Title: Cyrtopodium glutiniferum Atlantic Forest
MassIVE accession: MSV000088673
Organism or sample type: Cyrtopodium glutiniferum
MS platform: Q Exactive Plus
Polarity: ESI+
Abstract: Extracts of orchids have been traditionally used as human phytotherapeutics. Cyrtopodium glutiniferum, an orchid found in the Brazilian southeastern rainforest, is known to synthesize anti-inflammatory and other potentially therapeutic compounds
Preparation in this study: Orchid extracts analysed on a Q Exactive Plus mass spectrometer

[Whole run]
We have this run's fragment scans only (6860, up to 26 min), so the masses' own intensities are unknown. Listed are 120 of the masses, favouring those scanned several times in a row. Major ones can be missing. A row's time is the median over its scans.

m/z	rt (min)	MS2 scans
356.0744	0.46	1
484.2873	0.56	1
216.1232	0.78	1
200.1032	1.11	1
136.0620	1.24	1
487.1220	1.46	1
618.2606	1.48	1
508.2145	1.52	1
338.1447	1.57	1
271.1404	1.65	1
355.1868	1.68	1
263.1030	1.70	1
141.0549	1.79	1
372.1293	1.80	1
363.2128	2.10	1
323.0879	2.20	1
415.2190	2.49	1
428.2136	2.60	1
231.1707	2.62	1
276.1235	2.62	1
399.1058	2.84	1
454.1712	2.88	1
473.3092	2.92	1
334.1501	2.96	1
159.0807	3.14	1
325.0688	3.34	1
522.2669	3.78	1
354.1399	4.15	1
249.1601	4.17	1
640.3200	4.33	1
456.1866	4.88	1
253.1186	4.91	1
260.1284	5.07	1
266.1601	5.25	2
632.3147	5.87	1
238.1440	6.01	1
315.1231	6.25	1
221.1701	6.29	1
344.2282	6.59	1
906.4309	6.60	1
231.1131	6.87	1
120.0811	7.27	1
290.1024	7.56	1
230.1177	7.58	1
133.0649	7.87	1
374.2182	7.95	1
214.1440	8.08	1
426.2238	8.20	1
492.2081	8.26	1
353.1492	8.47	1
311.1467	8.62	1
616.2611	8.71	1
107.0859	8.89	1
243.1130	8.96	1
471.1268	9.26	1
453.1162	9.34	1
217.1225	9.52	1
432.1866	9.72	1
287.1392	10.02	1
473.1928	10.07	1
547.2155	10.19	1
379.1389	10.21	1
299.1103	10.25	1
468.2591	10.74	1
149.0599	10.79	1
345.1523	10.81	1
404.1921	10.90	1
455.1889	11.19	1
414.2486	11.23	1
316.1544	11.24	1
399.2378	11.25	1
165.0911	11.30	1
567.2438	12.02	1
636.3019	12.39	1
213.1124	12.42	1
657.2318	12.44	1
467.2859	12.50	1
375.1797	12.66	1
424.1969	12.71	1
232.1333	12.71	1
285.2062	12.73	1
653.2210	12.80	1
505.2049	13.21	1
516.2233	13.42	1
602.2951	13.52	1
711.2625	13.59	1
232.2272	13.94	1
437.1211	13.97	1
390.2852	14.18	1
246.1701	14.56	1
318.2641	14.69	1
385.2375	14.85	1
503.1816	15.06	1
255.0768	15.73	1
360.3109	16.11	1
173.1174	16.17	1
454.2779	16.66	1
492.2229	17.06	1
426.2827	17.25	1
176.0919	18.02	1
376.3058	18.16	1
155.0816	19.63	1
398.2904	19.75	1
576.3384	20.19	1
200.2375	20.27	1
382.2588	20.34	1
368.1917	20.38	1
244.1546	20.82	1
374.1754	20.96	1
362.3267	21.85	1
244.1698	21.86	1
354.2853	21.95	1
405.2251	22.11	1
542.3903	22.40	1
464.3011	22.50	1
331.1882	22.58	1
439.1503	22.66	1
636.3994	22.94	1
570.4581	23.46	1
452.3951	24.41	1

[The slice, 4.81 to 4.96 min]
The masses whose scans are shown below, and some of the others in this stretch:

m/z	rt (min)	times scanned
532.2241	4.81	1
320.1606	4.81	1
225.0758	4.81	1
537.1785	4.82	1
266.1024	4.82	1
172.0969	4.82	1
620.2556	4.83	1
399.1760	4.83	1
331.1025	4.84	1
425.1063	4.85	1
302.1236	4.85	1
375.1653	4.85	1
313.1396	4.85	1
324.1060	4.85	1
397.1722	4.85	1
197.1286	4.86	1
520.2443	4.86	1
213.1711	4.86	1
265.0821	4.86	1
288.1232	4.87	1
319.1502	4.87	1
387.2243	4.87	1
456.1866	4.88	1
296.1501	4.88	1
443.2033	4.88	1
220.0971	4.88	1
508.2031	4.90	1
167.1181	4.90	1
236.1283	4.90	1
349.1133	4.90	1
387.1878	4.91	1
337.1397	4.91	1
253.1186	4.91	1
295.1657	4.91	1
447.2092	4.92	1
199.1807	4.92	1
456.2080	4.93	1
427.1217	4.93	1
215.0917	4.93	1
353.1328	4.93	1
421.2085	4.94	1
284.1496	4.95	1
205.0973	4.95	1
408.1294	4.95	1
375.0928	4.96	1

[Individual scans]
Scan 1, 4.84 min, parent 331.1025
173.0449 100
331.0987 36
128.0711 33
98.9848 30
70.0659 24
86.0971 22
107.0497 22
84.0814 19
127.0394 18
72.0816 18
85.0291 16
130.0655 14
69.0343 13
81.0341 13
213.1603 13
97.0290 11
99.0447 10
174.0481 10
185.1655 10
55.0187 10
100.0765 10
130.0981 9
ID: Fragments with one fitting formula: 130.0981 C5H12N3O+, 130.0655 C9H8N+, 128.0711 C6H10NO2+, 127.0394 C6H7O3+, 107.0497 C7H7O+, 100.0765 C5H10NO+, 99.0447 C5H7O2+, 97.0290 C5H5O2+, 86.0971 C5H12N+, 85.0291 C4H5O2+, 84.0814 C5H10N+, 81.0341 C5H5O+, 72.0816 C4H10N+. Often a marker: 86.0971 (leucine or isoleucine immonium), 84.0814 (lysine or pipecolate immonium); isomers are possible. Formula: undetermined. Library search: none.

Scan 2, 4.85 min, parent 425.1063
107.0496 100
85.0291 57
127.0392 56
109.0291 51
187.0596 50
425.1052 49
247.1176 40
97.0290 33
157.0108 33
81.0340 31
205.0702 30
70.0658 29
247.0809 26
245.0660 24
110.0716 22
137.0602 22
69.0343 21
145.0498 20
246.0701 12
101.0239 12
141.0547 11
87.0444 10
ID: Fragments with one fitting formula: 141.0547 C7H9O3+, 127.0392 C6H7O3+, 110.0716 C5H8N3+, 109.0291 C6H5O2+, 107.0496 C7H7O+, 101.0239 C4H5O3+, 97.0290 C5H5O2+, 87.0444 C4H7O2+, 85.0291 C4H5O2+, 81.0340 C5H5O+, 70.0658 C4H8N+, 69.0343 C4H5O+. Often a marker: 110.0716 (histidine immonium), 70.0658 (proline immonium); isomers are possible. Formula: undetermined. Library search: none.

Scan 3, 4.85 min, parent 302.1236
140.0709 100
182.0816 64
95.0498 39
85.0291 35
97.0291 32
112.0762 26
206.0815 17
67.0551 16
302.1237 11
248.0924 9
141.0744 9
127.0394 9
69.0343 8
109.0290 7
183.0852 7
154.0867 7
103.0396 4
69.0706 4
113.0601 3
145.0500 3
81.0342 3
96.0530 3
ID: Composition C13H20NO7+; not identified further. (p = 1.00).
Assigned peaks: 302.1237 precursor; 248.0924 C13H14NO4+ (loss of 3 H2O); 206.0815 C11H12NO3+; 182.0816 C9H12NO3+ (loss of C4H8O4); 154.0867 C8H12NO2+ (loss of C5H8O5); 140.0709 C7H10NO2+ (loss of C6H10O5); 127.0394 C6H7O3+ (loss of C7H13NO4); 112.0762 C6H10NO+ (loss of C7H10O6); 109.0290 C6H5O2+ (loss of C7H15NO5); 103.0396 C4H7O3+ (loss of C9H13NO4); 97.0291 C5H5O2+; 95.0498 C6H7O+; 85.0291 C4H5O2+; 69.0706 C5H9+; 69.0343 C4H5O+; 67.0551 C5H7+

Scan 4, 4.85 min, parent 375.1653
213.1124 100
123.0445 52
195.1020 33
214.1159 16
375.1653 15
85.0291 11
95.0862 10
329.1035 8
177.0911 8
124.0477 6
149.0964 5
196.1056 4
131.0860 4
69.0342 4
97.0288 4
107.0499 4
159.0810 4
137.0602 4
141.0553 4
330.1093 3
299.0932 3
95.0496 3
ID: Likely formula C17H26O9 ([M+H]+, ion C17H27O9+). (p = 0.96).
Assigned peaks: 375.1653 precursor; 213.1124 C11H17O4+ (loss of C6H10O5); 195.1020 C11H15O3+ (loss of C6H12O6); 177.0911 C11H13O2+ (loss of C6H14O7); 149.0964 C10H13O+; 131.0860 C10H11+; 123.0445 C7H7O2+; 95.0862 C7H11+; 85.0291 C4H5O2+; 69.0342 C4H5O+

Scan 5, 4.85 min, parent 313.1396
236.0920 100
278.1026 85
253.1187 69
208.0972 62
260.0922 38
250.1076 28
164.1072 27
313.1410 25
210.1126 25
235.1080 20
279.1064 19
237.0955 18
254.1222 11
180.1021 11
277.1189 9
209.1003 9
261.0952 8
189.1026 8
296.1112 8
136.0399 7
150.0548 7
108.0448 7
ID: Composition C14H21N2O6+; not identified further. (p = 0.99). Class: Carboxylic acids and derivatives.
Assigned peaks: 313.1410 precursor; 278.1026 C14H16NO5+ (loss of H2O + NH3); 277.1189 C14H17N2O4+ (loss of 2 H2O); 260.0922 C14H14NO4+ (loss of 2 H2O + NH3); 253.1187 C12H17N2O4+ (loss of C2H4O2); 250.1076 C13H16NO4+ (loss of CH5NO2); 236.0920 C12H14NO4+ (loss of C2H7NO2); 235.1080 C12H15N2O3+ (loss of C2H6O3); 210.1126 C11H16NO3+ (loss of C3H5NO3); 208.0972 C11H14NO3+ (loss of C3H7NO3); 189.1026 C11H13N2O+ (loss of C3H8O5); 180.1021 C10H14NO2+ (loss of C4H7NO4); 164.1072 C10H14NO+ (loss of C4H7NO5); 150.0548 C8H8NO2+ (loss of C6H13NO4); 136.0399 C7H6NO2+ (loss of C7H15NO4); 108.0448 C6H6NO+

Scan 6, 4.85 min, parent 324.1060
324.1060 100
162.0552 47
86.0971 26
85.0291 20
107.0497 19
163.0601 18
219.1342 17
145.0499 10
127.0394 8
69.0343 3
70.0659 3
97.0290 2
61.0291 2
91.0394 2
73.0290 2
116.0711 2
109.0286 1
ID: Likely formula C13H19NO7 ([M+Na]+, ion C13H19NNaO7+). This ion alone may not settle the call. (p = 0.80).
Assigned peaks: 324.1060 precursor; 162.0552 C9H8NO2+; 145.0499 C6H9O4+ (loss of C7H10NNaO3); 127.0394 C6H7O3+ (loss of C7H12NNaO4); 116.0711 C5H10NO2+; 107.0497 C7H7O+; 97.0290 C5H5O2+; 91.0394 C3H7O3+; 86.0971 C5H12N+; 85.0291 C4H5O2+; 73.0290 C3H5O2+; 70.0659 C4H8N+; 69.0343 C4H5O+; 61.0291 C2H5O2+

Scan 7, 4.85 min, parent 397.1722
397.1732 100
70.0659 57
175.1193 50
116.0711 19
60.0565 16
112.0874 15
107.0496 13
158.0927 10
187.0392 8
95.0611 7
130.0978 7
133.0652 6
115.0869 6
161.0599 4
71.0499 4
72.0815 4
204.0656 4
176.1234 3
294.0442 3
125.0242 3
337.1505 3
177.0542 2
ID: Likely formula C17H24N4O7 ([M+H]+, ion C17H25N4O7+). (p = 0.98).
Assigned peaks: 397.1732 precursor; 204.0656 C11H10NO3+ (loss of C6H15N3O4); 187.0392 C11H7O3+; 175.1193 C6H15N4O2+; 161.0599 C10H9O2+; 158.0927 C6H12N3O2+; 133.0652 C9H9O+; 130.0978 C5H12N3O+; 125.0242 C6H5O3+; 116.0711 C5H10NO2+; 115.0869 C5H11N2O+; 112.0874 C5H10N3+; 107.0496 C7H7O+; 95.0611 C5H7N2+; 72.0815 C4H10N+; 71.0499 C4H7O+; 70.0659 C4H8N+
Structure candidates for C17H24N4O7 [M+H]+, most likely first: N=C(N)NCCCC(NC(=O)C(O)(CC(=O)O)Cc1ccc(O)cc1)C(=O)O (in silico): 0.18; other: 0.82

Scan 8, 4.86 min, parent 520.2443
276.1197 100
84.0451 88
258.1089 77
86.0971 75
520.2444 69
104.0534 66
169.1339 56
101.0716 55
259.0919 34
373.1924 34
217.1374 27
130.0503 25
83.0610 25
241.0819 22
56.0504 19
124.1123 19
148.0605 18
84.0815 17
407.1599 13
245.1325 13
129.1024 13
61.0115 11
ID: Likely formula C21H37N5O8S ([M+H]+, ion C21H38N5O8S+). (p = 1.00).
Assigned peaks: 520.2444 precursor; 373.1924 C16H29N4O4S+ (loss of C5H9NO4); 276.1197 C10H18N3O6+; 259.0919 C14H15N2OS+; 258.1089 C10H16N3O5+; 241.0819 C8H11N5O4+•; 217.1374 C10H21N2OS+; 169.1339 C9H17N2O+; 148.0605 C5H10NO4+; 130.0503 C5H8NO3+; 129.1024 C6H13N2O+; 124.1123 C8H14N+; 104.0534 C4H10NS+; 101.0716 C4H9N2O+; 86.0971 C5H12N+; 84.0815 C5H10N+; 84.0451 C4H6NO+; 83.0610 C4H7N2+; 61.0115 C2H5S+; 56.0504 C3H6N+
Structure candidates for C21H37N5O8S [M+H]+, most likely first: CCC(C)C(N)C(=O)NC(CCSC)C(=O)NC(CCC(N)=O)C(=O)NC(CCC(=O)O)C(=O)O (in silico): 0.13; other: 0.87

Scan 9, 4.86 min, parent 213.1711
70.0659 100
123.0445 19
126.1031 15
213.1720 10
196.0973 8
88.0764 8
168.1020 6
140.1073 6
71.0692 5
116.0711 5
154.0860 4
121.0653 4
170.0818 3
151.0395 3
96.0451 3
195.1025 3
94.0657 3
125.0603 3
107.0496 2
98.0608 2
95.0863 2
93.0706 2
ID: Ion formula probably C10H21N4O+. This ion alone may not settle the call. (p = 0.81).
Assigned peaks: 213.1720 precursor; 140.1073 C8H14NO+ (loss of C2H7N3); 126.1031 C6H12N3+ (loss of C4H9NO); 88.0764 C4H10NO+ (loss of C6H11N3); 70.0659 C4H8N+ (loss of C6H13N3O)

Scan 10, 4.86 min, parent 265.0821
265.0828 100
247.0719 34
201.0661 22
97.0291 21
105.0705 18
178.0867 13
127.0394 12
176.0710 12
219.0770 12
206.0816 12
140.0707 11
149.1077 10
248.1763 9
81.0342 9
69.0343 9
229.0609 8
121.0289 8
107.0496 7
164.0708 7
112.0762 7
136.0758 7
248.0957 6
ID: Composition C12H13N2O5+; not identified further. (p = 0.99).
Assigned peaks: 265.0828 precursor; 247.0719 C12H11N2O4+ (loss of H2O); 229.0609 C12H9N2O3+ (loss of 2 H2O); 219.0770 C11H11N2O3+ (loss of CH2O2); 206.0816 C11H12NO3+ (loss of CHNO2); 201.0661 C11H9N2O2+ (loss of CH2O2 + H2O); 178.0867 C10H12NO2+ (loss of C2HNO3); 176.0710 C10H10NO2+ (loss of C2H3NO3); 164.0708 C9H10NO2+ (loss of C3H3NO3); 149.1077 C9H13N2+ (loss of C3O5); 140.0707 C7H10NO2+ (loss of C5H3NO3); 136.0758 C8H10NO+ (loss of C4H3NO4); 127.0394 C6H7O3+ (loss of C6H6N2O2); 121.0289 C7H5O2+ (loss of C5H8N2O3); 112.0762 C6H10NO+ (loss of C6H3NO4); 107.0496 C7H7O+ (loss of C5H6N2O4); 105.0705 C8H9+ (loss of C4H4N2O5); 97.0291 C5H5O2+ (loss of C7H8N2O3); 81.0342 C5H5O+ (loss of C7H8N2O4); 69.0343 C4H5O+ (loss of C8H8N2O4)

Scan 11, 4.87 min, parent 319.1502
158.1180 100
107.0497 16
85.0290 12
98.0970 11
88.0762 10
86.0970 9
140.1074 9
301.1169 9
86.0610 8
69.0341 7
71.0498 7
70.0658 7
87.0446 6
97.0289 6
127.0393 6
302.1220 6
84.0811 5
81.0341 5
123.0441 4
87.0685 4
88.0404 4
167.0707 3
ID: Appears at about the same time as scan 6, and the two masses fit one molecule, C13H19NO7, as [M+Na]+ there and [M+NH4]+ here. That would make the ion C13H23N2O7+.
Assigned peaks: 158.1180 C8H16NO2+ (loss of C5H7NO5); 140.1074 C8H14NO+ (loss of C5H9NO6); 127.0393 C6H7O3+ (loss of C7H16N2O4); 123.0441 C7H7O2+ (loss of C6H16N2O5); 107.0497 C7H7O+; 98.0970 C6H12N+; 97.0289 C5H5O2+; 88.0762 C4H10NO+; 87.0446 C4H7O2+; 86.0970 C5H12N+; 86.0610 C4H8NO+; 85.0290 C4H5O2+; 84.0811 C5H10N+; 81.0341 C5H5O+; 71.0498 C4H7O+; 70.0658 C4H8N+; 69.0341 C4H5O+

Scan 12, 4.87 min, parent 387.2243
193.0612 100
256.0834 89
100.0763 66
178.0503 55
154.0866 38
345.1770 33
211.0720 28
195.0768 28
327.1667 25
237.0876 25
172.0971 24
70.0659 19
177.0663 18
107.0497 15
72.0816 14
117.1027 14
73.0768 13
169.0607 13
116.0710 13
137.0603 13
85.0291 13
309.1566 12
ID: Likely formula C17H30N4O6 ([M+H]+, ion C17H31N4O6+). A better scan would help confirm this. (p = 0.75).
Assigned peaks: 327.1667 C14H23N4O5+ (loss of C3H8O); 309.1566 C14H21N4O4+; 256.0834 C11H14NO6+ (loss of C6H17N3); 211.0720 C9H11N2O4+ (loss of C8H20N2O2); 195.0768 C9H11N2O3+ (loss of C8H20N2O3); 193.0612 C9H9N2O3+; 178.0503 C9H8NO3+; 177.0663 C9H9N2O2+; 172.0971 C8H14NO3+; 169.0607 C7H9N2O3+; 154.0866 C8H12NO2+; 137.0603 C8H9O2+; 117.1027 C5H13N2O+; 116.0710 C5H10NO2+; 107.0497 C7H7O+; 100.0763 C5H10NO+; 85.0291 C4H5O2+; 73.0768 C3H9N2+; 72.0816 C4H10N+; 70.0659 C4H8N+

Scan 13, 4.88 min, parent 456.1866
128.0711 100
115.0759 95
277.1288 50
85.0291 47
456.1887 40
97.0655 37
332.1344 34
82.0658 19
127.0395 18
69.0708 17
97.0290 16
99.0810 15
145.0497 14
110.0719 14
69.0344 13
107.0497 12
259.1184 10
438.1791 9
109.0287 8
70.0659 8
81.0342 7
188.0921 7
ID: Ion formula probably C21H30NO10+. This ion alone may not settle the call. (p = 0.68).
Assigned peaks: 456.1887 precursor; 438.1791 C21H28NO9+ (loss of H2O); 332.1344 C14H22NO8+ (loss of C7H8O2); 277.1288 C12H21O7+ (loss of C9H9NO3); 259.1184 C12H19O6+ (loss of C9H11NO4); 188.0921 C8H14NO4+; 145.0497 C6H9O4+; 128.0711 C6H10NO2+; 127.0395 C6H7O3+; 115.0759 C6H11O2+; 109.0287 C6H5O2+; 107.0497 C7H7O+; 99.0810 C6H11O+; 97.0655 C6H9O+; 97.0290 C5H5O2+; 85.0291 C4H5O2+; 82.0658 C5H8N+; 81.0342 C5H5O+; 70.0659 C4H8N+; 69.0708 C5H9+; 69.0344 C4H5O+

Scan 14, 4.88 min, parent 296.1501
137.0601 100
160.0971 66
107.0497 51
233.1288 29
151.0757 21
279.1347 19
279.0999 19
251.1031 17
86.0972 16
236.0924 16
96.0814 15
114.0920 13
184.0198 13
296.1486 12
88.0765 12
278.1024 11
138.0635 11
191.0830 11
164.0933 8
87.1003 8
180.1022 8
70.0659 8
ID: Ion formula probably C15H22NO5+. Possibly formed in the source. (p = 0.67).
Assigned peaks: 296.1486 precursor; 236.0924 C12H14NO4+ (loss of C3H8O); 180.1022 C10H14NO2+ (loss of C5H8O3); 164.0933 C6H14NO4+ (loss of C9H8O); 160.0971 C7H14NO3+ (loss of C8H8O2); 151.0757 C9H11O2+ (loss of C6H11NO3); 137.0601 C8H9O2+ (loss of C7H13NO3); 114.0920 C6H12NO+ (loss of C9H10O4); 107.0497 C7H7O+ (loss of C8H15NO4); 96.0814 C6H10N+; 88.0765 C4H10NO+; 86.0972 C5H12N+; 70.0659 C4H8N+

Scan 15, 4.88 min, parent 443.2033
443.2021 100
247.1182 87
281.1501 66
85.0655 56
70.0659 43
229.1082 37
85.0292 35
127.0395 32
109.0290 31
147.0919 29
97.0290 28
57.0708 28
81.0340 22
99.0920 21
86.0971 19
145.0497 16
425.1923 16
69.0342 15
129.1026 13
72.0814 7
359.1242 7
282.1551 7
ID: Precursor loses C6H10O5 to 281.1501. Candidate ion formulas, none certain: C20H31N2O9+ 0.62. The first would be C20H30N2O9 as [M+H]+. Under C20H31N2O9+: assigned ions: 359.1242 C18H19N2O6+, 281.1501 C14H21N2O4+, 247.1182 C11H19O6+, 229.1082 C11H17O5+, 147.0919 C9H11N2+, 145.0497 C6H9O4+, 129.1026 C6H13N2O+, 127.0395 C6H7O3+, 109.0290 C6H5O2+, 99.0920 C5H11N2+, 97.0290 C5H5O2+, 86.0971 C5H12N+, 85.0655 C5H9O+, 85.0292 C4H5O2+, 81.0340 C5H5O+, 72.0814 C4H10N+, 70.0659 C4H8N+, 69.0342 C4H5O+, 57.0708 C4H9+. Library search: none.

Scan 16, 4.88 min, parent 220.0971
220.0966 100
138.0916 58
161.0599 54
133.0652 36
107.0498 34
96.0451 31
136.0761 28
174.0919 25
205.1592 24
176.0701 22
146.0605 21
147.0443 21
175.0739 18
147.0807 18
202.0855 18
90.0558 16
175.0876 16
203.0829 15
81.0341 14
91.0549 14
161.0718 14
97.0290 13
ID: Composition C12H14NO3+; not identified further. (p = 0.99).
Assigned peaks: 220.0966 precursor; 174.0919 C11H12NO+ (loss of CH2O2); 161.0599 C10H9O2+ (loss of C2H5NO); 147.0807 C10H11O+ (loss of C2H3NO2); 147.0443 C9H7O2+ (loss of C3H7NO); 146.0605 C9H8NO+ (loss of C3H6O2); 138.0916 C8H12NO+ (loss of C4H2O2); 136.0761 C8H10NO+ (loss of C4H4O2); 133.0652 C9H9O+ (loss of C3H5NO2); 107.0498 C7H7O+ (loss of C5H7NO2); 97.0290 C5H5O2+ (loss of C7H9NO); 96.0451 C5H6NO+ (loss of C7H8O2); 91.0549 C7H7+ (loss of C5H7NO3); 90.0558 C3H8NO2+ (loss of C9H6O); 81.0341 C5H5O+ (loss of C7H9NO2)

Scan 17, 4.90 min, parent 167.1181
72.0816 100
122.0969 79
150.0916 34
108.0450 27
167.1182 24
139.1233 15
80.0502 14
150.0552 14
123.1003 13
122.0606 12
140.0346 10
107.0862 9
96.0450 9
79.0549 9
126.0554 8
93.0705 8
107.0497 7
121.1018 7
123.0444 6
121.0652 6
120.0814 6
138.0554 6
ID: Likely formula C9H14N2O ([M+H]+, ion C9H15N2O+). (p = 0.78).
Assigned peaks: 167.1182 precursor; 150.0916 C9H12NO+ (loss of NH3); 139.1233 C8H15N2+ (loss of CO); 122.0969 C8H12N+ (loss of CH3NO); 122.0606 C7H8NO+ (loss of C2H7N); 121.0652 C8H9O+ (loss of CH6N2); 120.0814 C8H10N+ (loss of CH5NO); 108.0450 C6H6NO+ (loss of C3H9N); 107.0862 C8H11+ (loss of CH4N2O); 107.0497 C7H7O+ (loss of C2H8N2); 96.0450 C5H6NO+ (loss of C4H9N); 93.0705 C7H9+ (loss of C2H6N2O); 80.0502 C5H6N+ (loss of C4H9NO); 79.0549 C6H7+ (loss of C3H8N2O); 72.0816 C4H10N+ (loss of C5H5NO)

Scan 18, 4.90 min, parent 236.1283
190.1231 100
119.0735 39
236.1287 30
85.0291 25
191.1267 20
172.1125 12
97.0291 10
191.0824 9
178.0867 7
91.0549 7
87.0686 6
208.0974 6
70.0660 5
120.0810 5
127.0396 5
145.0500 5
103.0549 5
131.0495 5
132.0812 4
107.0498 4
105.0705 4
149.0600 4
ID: Likely formula C13H17NO3 ([M+H]+, ion C13H18NO3+). (p = 0.97).
Assigned peaks: 236.1287 precursor; 208.0974 C11H14NO3+ (loss of C2H4); 190.1231 C12H16NO+ (loss of CH2O2); 178.0867 C10H12NO2+ (loss of C3H6O); 172.1125 C12H14N+ (loss of CH2O2 + H2O); 132.0812 C9H10N+ (loss of C4H8O3); 131.0495 C9H7O+ (loss of C4H11NO2); 127.0396 C6H7O3+ (loss of C7H11N); 120.0810 C8H10N+ (loss of C5H8O3); 119.0735 C8H9N+•; 107.0498 C7H7O+ (loss of C6H11NO2); 103.0549 C8H7+ (loss of C5H11NO3); 97.0291 C5H5O2+ (loss of C8H13NO); 91.0549 C7H7+ (loss of C6H11NO3); 85.0291 C4H5O2+ (loss of C9H13NO); 70.0660 C4H8N+ (loss of C9H10O3)

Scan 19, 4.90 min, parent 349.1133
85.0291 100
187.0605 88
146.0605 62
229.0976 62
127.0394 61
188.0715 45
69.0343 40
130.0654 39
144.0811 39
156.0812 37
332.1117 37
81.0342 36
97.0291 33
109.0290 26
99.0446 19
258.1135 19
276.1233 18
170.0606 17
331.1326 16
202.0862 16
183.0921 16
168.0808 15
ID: Ion formula probably C14H21O10+. (p = 0.81).
Assigned peaks: 332.1117 C14H20O9+•; 187.0605 C8H11O5+ (loss of C6H10O5); 127.0394 C6H7O3+; 109.0290 C6H5O2+; 99.0446 C5H7O2+; 97.0291 C5H5O2+; 85.0291 C4H5O2+; 81.0342 C5H5O+; 69.0343 C4H5O+

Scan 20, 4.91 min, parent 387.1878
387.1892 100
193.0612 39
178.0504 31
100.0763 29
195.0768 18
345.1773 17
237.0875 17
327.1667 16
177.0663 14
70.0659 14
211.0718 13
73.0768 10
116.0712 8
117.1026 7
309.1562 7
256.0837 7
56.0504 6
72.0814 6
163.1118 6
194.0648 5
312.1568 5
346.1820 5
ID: Likely formula C16H26N4O7 ([M+H]+, ion C16H27N4O7+). (p = 0.77).
Assigned peaks: 387.1892 precursor; 345.1773 C14H25N4O6+ (loss of C2H2O); 327.1667 C14H23N4O5+ (loss of C2H4O2); 312.1568 C14H22N3O5+ (loss of C2H5NO2); 309.1562 C14H21N4O4+ (loss of C2H6O3); 237.0875 C11H13N2O4+ (loss of C5H14N2O3); 211.0718 C9H11N2O4+ (loss of C7H16N2O3); 195.0768 C9H11N2O3+ (loss of C7H16N2O4); 193.0612 C9H9N2O3+ (loss of C7H18N2O4); 178.0504 C9H8NO3+; 177.0663 C9H9N2O2+; 163.1118 C11H15O+; 117.1026 C5H13N2O+; 116.0712 C5H10NO2+; 100.0763 C5H10NO+; 73.0768 C3H9N2+; 72.0814 C4H10N+; 70.0659 C4H8N+; 56.0504 C3H6N+

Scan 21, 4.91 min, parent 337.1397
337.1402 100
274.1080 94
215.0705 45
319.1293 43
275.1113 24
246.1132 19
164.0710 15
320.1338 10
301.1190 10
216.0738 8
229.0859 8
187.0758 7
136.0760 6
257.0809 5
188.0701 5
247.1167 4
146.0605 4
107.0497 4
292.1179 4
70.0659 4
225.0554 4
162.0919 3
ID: Ion formula probably C16H21N2O6+. (p = 0.66).
Assigned peaks: 337.1402 precursor; 319.1293 C16H19N2O5+ (loss of H2O); 301.1190 C16H17N2O4+ (loss of 2 H2O); 274.1080 C15H16NO4+ (loss of CH5NO2); 246.1132 C14H16NO3+ (loss of C2H5NO3); 229.0859 C14H13O3+ (loss of C2H8N2O3); 215.0705 C13H11O3+ (loss of C3H10N2O3); 187.0758 C12H11O2+ (loss of C4H10N2O4); 164.0710 C9H10NO2+ (loss of C7H11NO4); 146.0605 C9H8NO+ (loss of C7H13NO5); 136.0760 C8H10NO+; 107.0497 C7H7O+

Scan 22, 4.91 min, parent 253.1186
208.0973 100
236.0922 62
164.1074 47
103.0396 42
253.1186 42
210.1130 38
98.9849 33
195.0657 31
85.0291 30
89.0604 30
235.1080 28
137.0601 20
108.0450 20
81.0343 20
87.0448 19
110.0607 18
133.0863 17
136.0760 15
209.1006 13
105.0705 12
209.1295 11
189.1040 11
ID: Composition C12H17N2O4+; not identified further. (p = 0.99).
Assigned peaks: 253.1186 precursor; 236.0922 C12H14NO4+ (loss of NH3); 235.1080 C12H15N2O3+ (loss of H2O); 210.1130 C11H16NO3+ (loss of HNCO); 209.1295 C11H17N2O2+ (loss of CO2); 208.0973 C11H14NO3+ (loss of CH3NO); 195.0657 C10H11O4+ (loss of C2H6N2); 189.1040 C11H13N2O+ (loss of CH2O2 + H2O); 164.1074 C10H14NO+ (loss of C2H3NO3); 137.0601 C8H9O2+ (loss of C4H8N2O2); 136.0760 C8H10NO+ (loss of C4H7NO3); 133.0863 C6H13O3+ (loss of C6H4N2O); 110.0607 C6H8NO+ (loss of C6H9NO3); 108.0450 C6H6NO+ (loss of C6H11NO3); 105.0705 C8H9+ (loss of C4H8N2O4); 103.0396 C4H7O3+ (loss of C8H10N2O); 89.0604 C4H9O2+ (loss of C8H8N2O2); 87.0448 C4H7O2+ (loss of C8H10N2O2); 85.0291 C4H5O2+ (loss of C8H12N2O2); 81.0343 C5H5O+ (loss of C7H12N2O3)

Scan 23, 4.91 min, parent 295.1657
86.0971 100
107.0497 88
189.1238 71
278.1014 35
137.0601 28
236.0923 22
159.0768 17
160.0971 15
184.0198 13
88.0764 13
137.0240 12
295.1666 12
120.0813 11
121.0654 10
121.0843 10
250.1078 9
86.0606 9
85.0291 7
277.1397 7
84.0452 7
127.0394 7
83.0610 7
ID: Likely formula C15H22N2O4 ([M+H]+, ion C15H23N2O4+). (p = 0.77).
Assigned peaks: 295.1666 precursor; 250.1078 C13H16NO4+ (loss of C2H7N); 236.0923 C12H14NO4+ (loss of C3H9N); 189.1238 C8H17N2O3+ (loss of C7H6O); 160.0971 C7H14NO3+ (loss of C8H9NO); 159.0768 C6H11N2O3+ (loss of C9H12O); 137.0601 C8H9O2+ (loss of C7H14N2O2); 137.0240 C7H5O3+ (loss of C8H18N2O); 127.0394 C6H7O3+ (loss of C9H16N2O); 121.0654 C8H9O+ (loss of C7H14N2O3); 120.0813 C8H10N+ (loss of C7H13NO4); 107.0497 C7H7O+ (loss of C8H16N2O3); 88.0764 C4H10NO+; 86.0971 C5H12N+; 86.0606 C4H8NO+; 85.0291 C4H5O2+; 84.0452 C4H6NO+; 83.0610 C4H7N2+

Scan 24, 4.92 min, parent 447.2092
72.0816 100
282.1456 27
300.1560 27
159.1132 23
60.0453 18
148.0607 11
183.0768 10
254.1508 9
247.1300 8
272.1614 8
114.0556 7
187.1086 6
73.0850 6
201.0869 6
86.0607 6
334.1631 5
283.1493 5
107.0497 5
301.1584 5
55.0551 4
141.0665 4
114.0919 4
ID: Likely formula C18H30N4O9 ([M+H]+, ion C18H31N4O9+). (p = 1.00).
Assigned peaks: 334.1631 C13H24N3O7+ (loss of C5H7NO2); 300.1560 C13H22N3O5+ (loss of C5H9NO4); 282.1456 C13H20N3O4+ (loss of C5H11NO5); 272.1614 C12H22N3O4+ (loss of C6H9NO5); 254.1508 C12H20N3O3+ (loss of C6H11NO6); 247.1300 C10H19N2O5+; 201.0869 C8H13N2O4+; 187.1086 C8H15N2O3+; 183.0768 C8H11N2O3+; 159.1132 C7H15N2O2+; 148.0607 C5H10NO4+; 141.0665 C6H9N2O2+; 114.0556 C5H8NO2+; 107.0497 C7H7O+; 86.0607 C4H8NO+; 72.0816 C4H10N+; 60.0453 C2H6NO+; 55.0551 C4H7+
Structure candidates for C18H30N4O9 [M+H]+, most likely first: CC(=O)NC(C)C(=O)NC(CO)C(=O)NC(C(=O)NC(CCC(=O)O)C(=O)O)C(C)C (in silico): 0.14; other: 0.86

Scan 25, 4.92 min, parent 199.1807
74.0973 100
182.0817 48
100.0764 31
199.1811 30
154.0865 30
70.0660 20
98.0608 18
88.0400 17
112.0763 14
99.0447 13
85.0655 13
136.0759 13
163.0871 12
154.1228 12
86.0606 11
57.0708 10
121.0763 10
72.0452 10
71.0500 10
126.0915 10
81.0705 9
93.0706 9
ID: Likely formula C11H22N2O ([M+H]+, ion C11H23N2O+). A better scan would help confirm this. (p = 0.91).
Assigned peaks: 199.1811 precursor; 154.1228 C9H16NO+ (loss of C2H7N); 126.0915 C7H12NO+ (loss of C4H11N); 112.0763 C6H10NO+ (loss of C5H13N); 100.0764 C5H10NO+ (loss of C6H13N); 98.0608 C5H8NO+ (loss of C6H15N); 93.0706 C7H9+; 86.0606 C4H8NO+ (loss of C7H15N); 85.0655 C5H9O+ (loss of C6H14N2); 81.0705 C6H9+ (loss of C5H14N2O); 74.0973 C4H12N+ (loss of C7H11NO); 72.0452 C3H6NO+ (loss of C8H17N); 71.0500 C4H7O+ (loss of C7H16N2); 70.0660 C4H8N+ (loss of C7H15NO); 57.0708 C4H9+ (loss of C7H14N2O)
Structure candidates for C11H22N2O [M+H]+, most likely first: 3-cyclohexyl-1,1-diethylurea, CCN(CC)C(=O)NC1CCCCC1: 0.15; 3-(cyclopentylmethyl)-1,1-diethylurea, CCN(CC)C(=O)NCC1CCCC1: 0.05; other: 0.80

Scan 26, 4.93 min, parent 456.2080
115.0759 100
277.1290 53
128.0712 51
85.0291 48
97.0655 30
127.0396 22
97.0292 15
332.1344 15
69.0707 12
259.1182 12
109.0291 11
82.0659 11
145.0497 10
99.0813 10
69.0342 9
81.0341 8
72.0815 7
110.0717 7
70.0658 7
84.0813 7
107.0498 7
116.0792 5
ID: Composition C18H34NO12+; not identified further. (p = 0.99).
Assigned peaks: 277.1290 C12H21O7+ (loss of C6H13NO5); 259.1182 C12H19O6+ (loss of C6H15NO6); 145.0497 C6H9O4+; 127.0396 C6H7O3+; 115.0759 C6H11O2+; 109.0291 C6H5O2+; 107.0498 C7H7O+; 99.0813 C6H11O+; 97.0655 C6H9O+; 97.0292 C5H5O2+; 85.0291 C4H5O2+; 81.0341 C5H5O+; 69.0707 C5H9+; 69.0342 C4H5O+

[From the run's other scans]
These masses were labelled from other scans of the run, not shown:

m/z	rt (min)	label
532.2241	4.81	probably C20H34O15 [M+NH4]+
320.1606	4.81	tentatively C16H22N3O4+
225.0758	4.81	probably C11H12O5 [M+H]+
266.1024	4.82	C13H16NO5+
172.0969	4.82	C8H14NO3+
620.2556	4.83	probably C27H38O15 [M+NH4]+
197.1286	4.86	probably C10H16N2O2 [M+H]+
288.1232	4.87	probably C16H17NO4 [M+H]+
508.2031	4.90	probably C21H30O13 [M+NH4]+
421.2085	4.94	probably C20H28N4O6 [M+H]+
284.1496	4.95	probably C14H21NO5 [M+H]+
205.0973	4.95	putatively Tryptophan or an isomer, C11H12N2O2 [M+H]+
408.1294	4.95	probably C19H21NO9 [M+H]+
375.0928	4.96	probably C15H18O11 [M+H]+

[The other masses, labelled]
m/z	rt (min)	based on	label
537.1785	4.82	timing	probably [M+Na]+ of the molecule that gives 532.2241 (C20H34O15)
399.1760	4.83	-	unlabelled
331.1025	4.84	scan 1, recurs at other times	unlabelled (perhaps background, or a peak's tail)
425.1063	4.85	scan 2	unlabelled
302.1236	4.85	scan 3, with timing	probably [M+H]+ of the molecule that gives 324.1060 (C13H19NO7)
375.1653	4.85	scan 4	probably C17H26O9 [M+H]+
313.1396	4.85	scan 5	C14H21N2O6+
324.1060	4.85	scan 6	probably C13H19NO7 [M+Na]+
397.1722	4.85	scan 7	probably C17H24N4O7 [M+H]+
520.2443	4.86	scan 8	probably C21H37N5O8S [M+H]+
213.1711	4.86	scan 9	tentatively C10H21N4O+
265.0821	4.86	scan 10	C12H13N2O5+
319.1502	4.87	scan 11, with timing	probably [M+NH4]+ of the molecule that gives 324.1060 (C13H19NO7)
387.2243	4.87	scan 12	probably C17H30N4O6 [M+H]+
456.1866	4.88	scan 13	tentatively C21H30NO10+
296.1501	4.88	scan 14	tentatively C15H22NO5+
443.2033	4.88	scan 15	unlabelled
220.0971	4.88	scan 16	C12H14NO3+
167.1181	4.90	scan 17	probably C9H14N2O [M+H]+
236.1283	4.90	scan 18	probably C13H17NO3 [M+H]+
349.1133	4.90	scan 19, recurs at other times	tentatively C14H21O10+ (perhaps background, or a peak's tail)
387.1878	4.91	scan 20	probably C16H26N4O7 [M+H]+
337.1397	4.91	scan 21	tentatively C16H21N2O6+
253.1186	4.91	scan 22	C12H17N2O4+
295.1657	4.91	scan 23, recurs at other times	probably C15H22N2O4 [M+H]+ (perhaps background, or a peak's tail)
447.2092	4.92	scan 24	probably C18H30N4O9 [M+H]+
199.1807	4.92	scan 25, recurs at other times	probably C11H22N2O [M+H]+ (perhaps background, or a peak's tail)
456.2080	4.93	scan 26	C18H34NO12+
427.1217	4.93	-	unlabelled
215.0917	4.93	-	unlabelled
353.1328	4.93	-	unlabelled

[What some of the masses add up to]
- At 4.81 min, 2 masses probably come from one molecule, C20H34O15: 532.2241 [M+NH4]+ and 537.1785 [M+Na]+.
- At 4.85 min, 3 masses probably come from one molecule, C13H19NO7: 324.1060 [M+Na]+, 302.1236 [M+H]+ and 319.1502 [M+NH4]+.